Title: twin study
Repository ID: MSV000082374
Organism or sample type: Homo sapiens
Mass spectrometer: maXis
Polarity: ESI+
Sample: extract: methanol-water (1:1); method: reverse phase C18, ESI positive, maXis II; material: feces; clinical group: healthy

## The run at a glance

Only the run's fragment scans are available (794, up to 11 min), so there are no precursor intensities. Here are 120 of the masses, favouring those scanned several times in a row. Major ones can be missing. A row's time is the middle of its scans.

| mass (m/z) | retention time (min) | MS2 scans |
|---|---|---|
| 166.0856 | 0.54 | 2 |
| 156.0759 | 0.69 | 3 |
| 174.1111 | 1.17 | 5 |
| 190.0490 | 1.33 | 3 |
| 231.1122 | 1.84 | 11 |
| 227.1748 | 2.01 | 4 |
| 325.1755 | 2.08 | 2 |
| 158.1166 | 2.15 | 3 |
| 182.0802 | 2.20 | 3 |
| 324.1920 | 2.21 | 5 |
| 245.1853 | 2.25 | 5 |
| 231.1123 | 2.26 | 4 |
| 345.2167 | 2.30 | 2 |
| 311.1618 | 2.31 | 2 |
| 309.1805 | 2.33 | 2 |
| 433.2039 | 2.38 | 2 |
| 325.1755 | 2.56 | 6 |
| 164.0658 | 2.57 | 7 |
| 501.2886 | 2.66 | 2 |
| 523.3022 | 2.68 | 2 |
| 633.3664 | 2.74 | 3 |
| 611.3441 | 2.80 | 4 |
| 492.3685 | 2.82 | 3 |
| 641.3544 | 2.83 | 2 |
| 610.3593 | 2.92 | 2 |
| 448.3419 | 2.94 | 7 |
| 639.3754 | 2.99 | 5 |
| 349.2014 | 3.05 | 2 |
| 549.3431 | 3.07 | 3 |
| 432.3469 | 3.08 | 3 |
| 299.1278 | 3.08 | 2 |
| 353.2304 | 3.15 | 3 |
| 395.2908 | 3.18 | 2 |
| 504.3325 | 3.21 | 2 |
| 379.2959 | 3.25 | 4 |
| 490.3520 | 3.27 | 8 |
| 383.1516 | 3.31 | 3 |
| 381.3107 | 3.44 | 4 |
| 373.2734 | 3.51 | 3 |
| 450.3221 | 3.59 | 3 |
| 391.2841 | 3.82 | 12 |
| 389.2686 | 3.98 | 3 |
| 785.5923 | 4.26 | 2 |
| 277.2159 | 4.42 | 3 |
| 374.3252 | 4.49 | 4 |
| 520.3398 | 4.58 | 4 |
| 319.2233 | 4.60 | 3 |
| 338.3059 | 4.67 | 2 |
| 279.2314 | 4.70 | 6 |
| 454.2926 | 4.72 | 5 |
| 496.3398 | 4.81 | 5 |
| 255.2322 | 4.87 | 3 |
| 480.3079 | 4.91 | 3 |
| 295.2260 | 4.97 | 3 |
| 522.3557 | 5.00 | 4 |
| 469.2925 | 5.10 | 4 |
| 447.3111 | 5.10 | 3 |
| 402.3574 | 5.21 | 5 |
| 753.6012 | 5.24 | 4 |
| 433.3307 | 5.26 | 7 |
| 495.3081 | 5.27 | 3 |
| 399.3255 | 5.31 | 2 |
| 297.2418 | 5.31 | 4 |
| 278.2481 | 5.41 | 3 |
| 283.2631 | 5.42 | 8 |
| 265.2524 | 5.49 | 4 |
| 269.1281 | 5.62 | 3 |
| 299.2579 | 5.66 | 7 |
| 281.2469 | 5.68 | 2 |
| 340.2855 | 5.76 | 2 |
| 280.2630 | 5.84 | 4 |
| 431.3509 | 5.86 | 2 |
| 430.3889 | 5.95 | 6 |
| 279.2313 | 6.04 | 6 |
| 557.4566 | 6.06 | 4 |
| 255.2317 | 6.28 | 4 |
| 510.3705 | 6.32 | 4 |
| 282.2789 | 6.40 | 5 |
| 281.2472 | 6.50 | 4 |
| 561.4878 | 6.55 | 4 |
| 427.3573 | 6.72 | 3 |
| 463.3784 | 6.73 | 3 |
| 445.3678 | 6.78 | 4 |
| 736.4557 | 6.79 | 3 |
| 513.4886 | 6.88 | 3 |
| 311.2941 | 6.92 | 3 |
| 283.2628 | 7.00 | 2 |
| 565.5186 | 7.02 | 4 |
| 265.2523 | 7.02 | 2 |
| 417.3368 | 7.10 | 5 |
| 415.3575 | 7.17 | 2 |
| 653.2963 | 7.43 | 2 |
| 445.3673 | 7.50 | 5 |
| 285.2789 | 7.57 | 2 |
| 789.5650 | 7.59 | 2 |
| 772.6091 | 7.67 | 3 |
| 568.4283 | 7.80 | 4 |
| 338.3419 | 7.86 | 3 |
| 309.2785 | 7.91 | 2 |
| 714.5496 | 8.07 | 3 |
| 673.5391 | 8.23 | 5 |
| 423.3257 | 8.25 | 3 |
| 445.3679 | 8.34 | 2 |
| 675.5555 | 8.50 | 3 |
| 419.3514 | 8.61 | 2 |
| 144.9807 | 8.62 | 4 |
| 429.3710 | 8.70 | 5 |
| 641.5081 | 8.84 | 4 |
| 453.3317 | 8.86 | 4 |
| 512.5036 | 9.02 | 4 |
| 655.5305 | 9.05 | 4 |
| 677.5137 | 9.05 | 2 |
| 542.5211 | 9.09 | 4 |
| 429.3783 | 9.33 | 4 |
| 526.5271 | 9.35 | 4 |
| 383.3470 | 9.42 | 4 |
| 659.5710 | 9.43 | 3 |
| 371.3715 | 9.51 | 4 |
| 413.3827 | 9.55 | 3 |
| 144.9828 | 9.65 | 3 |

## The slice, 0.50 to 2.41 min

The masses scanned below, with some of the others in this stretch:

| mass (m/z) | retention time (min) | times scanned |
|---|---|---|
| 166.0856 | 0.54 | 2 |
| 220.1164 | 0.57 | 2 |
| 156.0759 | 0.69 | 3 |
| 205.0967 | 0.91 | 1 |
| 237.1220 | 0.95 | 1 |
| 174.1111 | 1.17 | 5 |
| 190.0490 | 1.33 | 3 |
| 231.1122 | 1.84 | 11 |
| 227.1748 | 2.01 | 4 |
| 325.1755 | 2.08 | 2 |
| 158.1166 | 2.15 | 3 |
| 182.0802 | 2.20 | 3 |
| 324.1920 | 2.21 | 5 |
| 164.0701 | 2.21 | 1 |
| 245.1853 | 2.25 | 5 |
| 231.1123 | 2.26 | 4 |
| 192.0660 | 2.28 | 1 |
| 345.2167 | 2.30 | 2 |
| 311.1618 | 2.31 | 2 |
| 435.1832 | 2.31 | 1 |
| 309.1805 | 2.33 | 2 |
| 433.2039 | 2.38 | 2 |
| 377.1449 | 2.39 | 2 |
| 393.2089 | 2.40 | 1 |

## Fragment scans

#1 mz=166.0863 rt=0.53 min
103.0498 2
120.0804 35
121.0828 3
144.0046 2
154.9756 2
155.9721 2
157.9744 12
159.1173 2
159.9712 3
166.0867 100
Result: Losses from the precursor: CH2O2 to 120.0804. By mass alone: 120.0804 C8H10N+.

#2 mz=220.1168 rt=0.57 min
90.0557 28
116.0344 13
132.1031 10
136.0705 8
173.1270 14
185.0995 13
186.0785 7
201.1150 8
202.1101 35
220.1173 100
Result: Best ion formula, uncertain: C9H18NO5+.

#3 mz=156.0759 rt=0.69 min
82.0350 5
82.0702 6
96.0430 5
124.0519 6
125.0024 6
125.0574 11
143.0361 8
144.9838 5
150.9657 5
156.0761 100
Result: Best ion formula, uncertain: C6H10N3O2+. A better scan would help confirm this.

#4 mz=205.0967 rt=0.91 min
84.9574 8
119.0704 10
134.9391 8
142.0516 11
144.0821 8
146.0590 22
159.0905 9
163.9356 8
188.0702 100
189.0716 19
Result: Likely Tryptophan, NC(Cc1c[nH]c2ccccc12)C(=O)O (C11H12N2O2, [M+H]+). (p = 0.79). Likely class: Indoles and derivatives. A better scan would help confirm this.
Peak formulas, by exact mass:
  142.0516: C9H6N2+•
  146.0590: C9H8NO+
  159.0905: C10H11N2+ tryptophan immonium
  188.0702: C11H10NO2+
Possible structures for C11H12N2O2 [M+H]+ (probability):
  Tryptophan, NC(Cc1c[nH]c2ccccc12)C(=O)O 0.79
  something else 0.21

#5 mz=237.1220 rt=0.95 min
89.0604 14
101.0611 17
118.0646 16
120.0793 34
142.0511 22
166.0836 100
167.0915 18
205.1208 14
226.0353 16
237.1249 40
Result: Composition C12H17N2O3+; not identified further. A better scan would help confirm this.

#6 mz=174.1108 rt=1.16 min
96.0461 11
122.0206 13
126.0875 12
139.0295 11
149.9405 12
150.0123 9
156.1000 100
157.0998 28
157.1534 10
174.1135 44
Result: Losses from the precursor: H2O to 156.1000.

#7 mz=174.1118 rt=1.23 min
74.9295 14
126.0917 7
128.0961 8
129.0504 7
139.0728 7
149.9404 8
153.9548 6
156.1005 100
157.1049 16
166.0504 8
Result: Ion C8H16NO3+, likely [M+H]+ of C8H15NO3; structure open. (p = 0.91).
Peak formulas, by exact mass:
  156.1005: C8H14NO2+
Possible structures for C8H15NO3 [M+H]+ (probability):
  swainsonine, OC1CN2CCCC(O)C2C1O 0.13
  Croalbinecine, OCC1C(O)CN2CCC(O)C12 0.03
  OCC1C(O)CC2C(O)CCN12 (in silico) 0.03
  something else 0.81

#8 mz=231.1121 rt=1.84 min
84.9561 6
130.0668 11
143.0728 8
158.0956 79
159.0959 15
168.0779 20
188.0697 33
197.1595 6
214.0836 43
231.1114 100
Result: Likely Tetrahydroharman-3-carboxylic acid, CC1NC(C(=O)O)Cc2c1[nH]c1ccccc21 (C13H14N2O2, [M+H]+). (p = 0.80). Likely class: Harmala alkaloids. A better scan would help confirm this.
Peak formulas, by exact mass:
  143.0728: C10H9N+•
  158.0956: C11H12N+
  188.0697: C11H10NO2+
  214.0836: C13H12NO2+
  231.1114: precursor
Possible structures for C13H14N2O2 [M+H]+ (probability):
  Tetrahydroharman-3-carboxylic acid, CC1NC(C(=O)O)Cc2c1[nH]c1ccccc21 0.80
  something else 0.20

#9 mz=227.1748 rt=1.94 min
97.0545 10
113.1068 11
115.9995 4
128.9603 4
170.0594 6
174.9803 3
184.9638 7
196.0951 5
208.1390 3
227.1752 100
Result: Best ion formula, uncertain: C12H23N2O2+. A better scan would help confirm this.

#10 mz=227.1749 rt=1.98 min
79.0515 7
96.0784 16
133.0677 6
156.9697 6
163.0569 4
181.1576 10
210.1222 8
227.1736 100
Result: Best ion formula, uncertain: C12H23N2O2+. A better scan would help confirm this.

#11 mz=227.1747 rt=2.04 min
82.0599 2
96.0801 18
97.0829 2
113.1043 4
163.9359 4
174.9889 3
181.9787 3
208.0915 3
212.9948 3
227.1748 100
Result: Best ion formula, uncertain: C12H23N2O2+.

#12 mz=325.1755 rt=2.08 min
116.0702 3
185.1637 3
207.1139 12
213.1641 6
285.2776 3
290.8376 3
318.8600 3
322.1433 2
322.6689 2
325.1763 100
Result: By mass alone: 116.0702 C5H10NO2+.

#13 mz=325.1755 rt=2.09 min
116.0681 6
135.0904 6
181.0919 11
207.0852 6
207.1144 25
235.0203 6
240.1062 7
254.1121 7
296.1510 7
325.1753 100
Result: Best ion formula, uncertain: C16H25N2O5+. A better scan would help confirm this.

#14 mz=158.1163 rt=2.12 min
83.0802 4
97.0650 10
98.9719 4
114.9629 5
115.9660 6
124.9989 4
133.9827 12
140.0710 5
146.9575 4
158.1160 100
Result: Composition C8H16NO2+; not identified further. A better scan would help confirm this.

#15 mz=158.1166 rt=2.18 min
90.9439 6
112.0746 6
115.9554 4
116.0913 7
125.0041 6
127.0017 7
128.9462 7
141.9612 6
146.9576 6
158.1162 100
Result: Best ion formula, uncertain: C8H16NO2+. A better scan would help confirm this.

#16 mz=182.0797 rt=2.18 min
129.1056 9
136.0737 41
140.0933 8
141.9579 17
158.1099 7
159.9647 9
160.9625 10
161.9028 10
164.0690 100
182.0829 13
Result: Ion C9H12NO3+, likely [M+H]+ of C9H11NO3; structure open. A better scan would help confirm this. (p = 0.80).
Peak formulas, by exact mass:
  164.0690: C9H10NO2+

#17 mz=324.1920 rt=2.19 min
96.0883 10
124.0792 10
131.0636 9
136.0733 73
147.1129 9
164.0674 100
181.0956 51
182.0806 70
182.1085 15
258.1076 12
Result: Best ion formula, uncertain: C16H26N3O4+. A better scan would help confirm this.

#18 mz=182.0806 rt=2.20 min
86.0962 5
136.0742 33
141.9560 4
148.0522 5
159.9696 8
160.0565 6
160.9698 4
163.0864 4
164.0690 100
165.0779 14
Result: Ion C9H12NO3+, likely [M+H]+ of C9H11NO3; structure open. A better scan would help confirm this. (p = 0.84).
Peak formulas, by exact mass:
  136.0742: C8H10NO+
  164.0690: C9H10NO2+
  165.0779: C9H11NO2+•

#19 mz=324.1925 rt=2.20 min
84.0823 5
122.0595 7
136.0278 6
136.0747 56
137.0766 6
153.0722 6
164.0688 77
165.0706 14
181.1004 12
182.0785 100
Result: Ion C16H26N3O4+, likely [M+H]+ of C16H25N3O4; structure open. A better scan would help confirm this. (p = 0.75).
Peak formulas, by exact mass:
  122.0595: C7H8NO+
  136.0747: C8H10NO+
  164.0688: C9H10NO2+
  181.1004: C14H13+
Possible structures for C16H25N3O4 [M+H]+ (probability):
  CN(C)c1ccc(C(=O)NCCCCCCC(=O)NO)cc1O (in silico) 0.08
  CN(C)c1ccc(C(=O)NCCCCCCC(=O)NO)c(O)c1 (in silico) 0.03
  something else 0.89

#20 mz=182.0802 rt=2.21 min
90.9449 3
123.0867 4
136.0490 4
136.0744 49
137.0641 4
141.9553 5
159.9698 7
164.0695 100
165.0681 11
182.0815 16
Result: Ion C9H12NO3+, likely [M+H]+ of C9H11NO3; structure open. A better scan would help confirm this. (p = 0.82).
Peak formulas, by exact mass:
  136.0744: C8H10NO+
  164.0695: C9H10NO2+
  182.0815: precursor

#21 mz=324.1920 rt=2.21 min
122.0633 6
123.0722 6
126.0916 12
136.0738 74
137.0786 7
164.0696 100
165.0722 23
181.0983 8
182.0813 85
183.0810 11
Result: Ion C16H26N3O4+, likely [M+H]+ of C16H25N3O4; structure open. A better scan would help confirm this. (p = 0.77).
Peak formulas, by exact mass:
  136.0738: C8H10NO+
  164.0696: C9H10NO2+
Possible structures for C16H25N3O4 [M+H]+ (probability):
  CN(C)c1ccc(C(=O)NCCCCCCC(=O)NO)cc1O (in silico) 0.08
  CN(C)c1ccc(C(=O)NCCCCCCC(=O)NO)c(O)c1 (in silico) 0.03
  something else 0.89

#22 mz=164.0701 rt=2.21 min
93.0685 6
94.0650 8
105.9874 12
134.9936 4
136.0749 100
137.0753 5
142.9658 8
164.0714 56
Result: Appears at about the same time as scan 16, and the two masses fit one molecule, C9H11NO3, as [M+H]+ there and [M+H-H2O]+ here. Without that clue: Candidate ion formulas, none certain: C9H10NO2+ 0.82. Top candidate: [M+H]+ of C9H9NO2. If C9H10NO2+: fragment formulas: 136.0749 C8H10NO+, 94.0650 C6H8N+, 93.0685 C7H9+. Losses from the precursor: CO to 136.0749.

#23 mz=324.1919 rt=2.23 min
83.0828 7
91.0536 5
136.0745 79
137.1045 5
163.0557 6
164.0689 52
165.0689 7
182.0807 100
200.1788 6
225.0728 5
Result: Best ion formula, uncertain: C16H26N3O4+. (p = 0.76).
Peak formulas, by exact mass:
  91.0536: C7H7+
  136.0745: C8H10NO+
  164.0689: C9H10NO2+
  165.0689: C13H9+
  182.0807: C9H12NO3+

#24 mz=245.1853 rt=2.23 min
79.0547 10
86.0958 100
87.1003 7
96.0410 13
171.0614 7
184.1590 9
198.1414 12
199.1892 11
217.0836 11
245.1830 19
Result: Ion C12H25N2O3+, likely [M+H]+ of C12H24N2O3; structure open. (p = 0.88). Likely class: Carboxylic acids and derivatives.
Peak formulas, by exact mass:
  79.0547: C6H7+
  86.0958: C5H12N+
  245.1830: precursor
Possible structures for C12H24N2O3 [M+H]+ (probability):
  Leucylleucine, CC(C)CC(N)C(=O)NC(CC(C)C)C(=O)O 0.13
  H-Leu-Ile-OH, CCC(C)C(NC(=O)C(N)CC(C)C)C(=O)O 0.05
  something else 0.82

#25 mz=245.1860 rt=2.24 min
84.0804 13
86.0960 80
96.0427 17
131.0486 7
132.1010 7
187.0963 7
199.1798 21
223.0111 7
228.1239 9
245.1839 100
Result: Ion C12H25N2O3+, likely [M+H]+ of C12H24N2O3; structure open. (p = 0.87). Likely class: Carboxylic acids and derivatives.
Peak formulas, by exact mass:
  84.0804: C5H10N+
  86.0960: C5H12N+
  96.0427: C5H6NO+
  131.0486: C9H7O+
  132.1010: C6H14NO2+
  199.1798: C11H23N2O+
  245.1839: precursor
Possible structures for C12H24N2O3 [M+H]+ (probability):
  Leucylleucine, CC(C)CC(N)C(=O)NC(CC(C)C)C(=O)O 0.23
  H-Leu-Ile-OH, CCC(C)C(NC(=O)C(N)CC(C)C)C(=O)O 0.14
  H-Ile-Leu-OH, CCC(C)C(N)C(=O)NC(CC(C)C)C(=O)O 0.05
  something else 0.58

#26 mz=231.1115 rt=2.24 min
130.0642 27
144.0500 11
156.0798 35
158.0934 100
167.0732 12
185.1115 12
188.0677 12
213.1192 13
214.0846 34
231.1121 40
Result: Best ion formula, uncertain: C13H15N2O2+.

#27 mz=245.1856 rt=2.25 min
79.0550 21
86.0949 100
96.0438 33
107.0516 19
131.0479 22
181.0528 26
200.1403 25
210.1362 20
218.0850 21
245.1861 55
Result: Composition C12H25N2O3+; not identified further. A better scan would help confirm this.

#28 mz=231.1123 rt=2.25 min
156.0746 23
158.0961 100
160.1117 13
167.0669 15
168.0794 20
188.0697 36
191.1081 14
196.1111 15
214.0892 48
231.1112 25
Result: Composition C13H15N2O2+; not identified further. (p = 1.00).
Peak formulas, by exact mass:
  158.0961: C11H12N+
  160.1117: C11H14N+
  168.0794: C12H10N+
  188.0697: C11H10NO2+
  231.1112: precursor
Possible structures for C13H14N2O2 [M+H]+ (probability):
  Tetrahydroharman-3-carboxylic acid, CC1NC(C(=O)O)Cc2c1[nH]c1ccccc21 0.13
  something else 0.87

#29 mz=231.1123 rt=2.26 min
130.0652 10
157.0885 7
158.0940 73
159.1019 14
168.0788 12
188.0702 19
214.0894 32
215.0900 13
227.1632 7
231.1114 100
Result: Composition C13H15N2O2+; not identified further. A better scan would help confirm this.

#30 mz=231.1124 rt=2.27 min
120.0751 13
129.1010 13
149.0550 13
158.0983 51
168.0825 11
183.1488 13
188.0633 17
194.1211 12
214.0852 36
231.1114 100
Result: Composition C13H15N2O2+; not identified further.

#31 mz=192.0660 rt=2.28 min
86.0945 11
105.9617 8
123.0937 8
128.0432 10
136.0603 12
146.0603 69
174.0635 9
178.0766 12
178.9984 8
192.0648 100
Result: Ion C10H10NO3+, likely [M+H]+ of C10H9NO3; structure open.

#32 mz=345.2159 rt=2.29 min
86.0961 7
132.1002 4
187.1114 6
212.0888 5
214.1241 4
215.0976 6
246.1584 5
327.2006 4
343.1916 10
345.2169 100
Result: By mass alone: 86.0961 C5H12N+.

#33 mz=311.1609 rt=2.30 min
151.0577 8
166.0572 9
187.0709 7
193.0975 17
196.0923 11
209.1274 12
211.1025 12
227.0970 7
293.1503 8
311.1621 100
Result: Unknown.

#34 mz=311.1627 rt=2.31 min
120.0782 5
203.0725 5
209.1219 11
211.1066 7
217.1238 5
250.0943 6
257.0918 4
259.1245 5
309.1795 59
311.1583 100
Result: Unknown.

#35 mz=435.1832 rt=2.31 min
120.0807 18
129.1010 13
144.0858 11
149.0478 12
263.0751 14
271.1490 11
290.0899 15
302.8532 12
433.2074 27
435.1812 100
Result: By mass alone: 120.0807 C8H10N+.

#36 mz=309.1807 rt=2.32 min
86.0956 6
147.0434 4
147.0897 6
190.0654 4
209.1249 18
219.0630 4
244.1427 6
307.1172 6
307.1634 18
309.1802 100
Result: Best ion formula, uncertain: C16H25N2O4+. A better scan would help confirm this.

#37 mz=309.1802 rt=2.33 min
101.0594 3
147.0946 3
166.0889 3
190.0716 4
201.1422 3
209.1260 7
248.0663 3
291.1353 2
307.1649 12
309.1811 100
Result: Best ion formula, uncertain: C16H25N2O4+.

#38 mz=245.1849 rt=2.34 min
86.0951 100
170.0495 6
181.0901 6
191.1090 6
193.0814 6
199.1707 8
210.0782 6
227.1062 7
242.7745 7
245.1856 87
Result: Ion C12H25N2O3+, likely [M+H]+ of C12H24N2O3; structure open. (p = 0.88). Likely class: Carboxylic acids and derivatives.
Peak formulas, by exact mass:
  86.0951: C5H12N+
  245.1856: precursor
Possible structures for C12H24N2O3 [M+H]+ (probability):
  Leucylleucine, CC(C)CC(N)C(=O)NC(CC(C)C)C(=O)O 0.10
  H-Leu-Ile-OH, CCC(C)C(NC(=O)C(N)CC(C)C)C(=O)O 0.04
  something else 0.86

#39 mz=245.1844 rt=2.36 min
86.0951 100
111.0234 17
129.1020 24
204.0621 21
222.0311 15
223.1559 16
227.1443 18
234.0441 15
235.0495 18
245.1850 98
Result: Composition C12H25N2O3+; not identified further. A better scan would help confirm this.

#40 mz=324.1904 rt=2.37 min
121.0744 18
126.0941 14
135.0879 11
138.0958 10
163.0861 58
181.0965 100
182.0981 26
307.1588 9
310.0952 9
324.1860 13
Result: Ion C16H26N3O4+, likely [M+H]+ of C16H25N3O4; structure open. A better scan would help confirm this. (p = 0.70).
Peak formulas, by exact mass:
  121.0744: C7H9N2+
  163.0861: C9H11N2O+
  181.0965: C9H13N2O2+
  324.1860: precursor

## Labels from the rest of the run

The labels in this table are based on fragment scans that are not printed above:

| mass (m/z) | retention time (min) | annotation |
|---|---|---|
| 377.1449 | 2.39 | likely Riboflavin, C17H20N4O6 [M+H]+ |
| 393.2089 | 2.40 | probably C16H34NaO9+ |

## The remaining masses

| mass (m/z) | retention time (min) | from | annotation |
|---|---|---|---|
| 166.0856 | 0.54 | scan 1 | no label |
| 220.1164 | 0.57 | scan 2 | tentatively C9H18NO5+ |
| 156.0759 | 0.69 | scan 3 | tentatively C6H10N3O2+ |
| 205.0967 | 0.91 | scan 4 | likely Tryptophan, C11H12N2O2 [M+H]+ |
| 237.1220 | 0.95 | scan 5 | probably C12H17N2O3+ |
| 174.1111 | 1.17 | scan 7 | probably C8H15NO3 [M+H]+ |
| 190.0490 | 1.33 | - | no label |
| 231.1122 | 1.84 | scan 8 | likely Tetrahydroharman-3-carboxylic acid, C13H14N2O2 [M+H]+ |
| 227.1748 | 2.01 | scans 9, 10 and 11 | tentatively C12H23N2O2+ |
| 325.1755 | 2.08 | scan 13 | tentatively C16H25N2O5+ |
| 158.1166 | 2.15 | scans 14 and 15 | probably C8H16NO2+ |
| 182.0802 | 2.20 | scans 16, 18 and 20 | probably C9H11NO3 [M+H]+ |
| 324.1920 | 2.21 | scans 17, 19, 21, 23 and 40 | probably C16H25N3O4 [M+H]+ |
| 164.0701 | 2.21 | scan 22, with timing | probably [M+H-H2O]+ of the molecule that gives 182.0802 (C9H11NO3) |
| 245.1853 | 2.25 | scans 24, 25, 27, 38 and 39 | probably C12H24N2O3 [M+H]+ |
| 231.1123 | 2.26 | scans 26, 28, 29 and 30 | tentatively C13H15N2O2+ |
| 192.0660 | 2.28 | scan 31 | probably C10H9NO3 [M+H]+ |
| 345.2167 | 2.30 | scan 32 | no label |
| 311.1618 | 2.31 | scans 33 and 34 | no label |
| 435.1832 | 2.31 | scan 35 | no label |
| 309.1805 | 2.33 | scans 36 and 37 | tentatively C16H25N2O4+ |
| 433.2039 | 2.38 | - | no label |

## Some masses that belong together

- At 2.20 min, 2 masses probably come from one molecule, C9H11NO3: 182.0802 [M+H]+ and 164.0701 [M+H-H2O]+.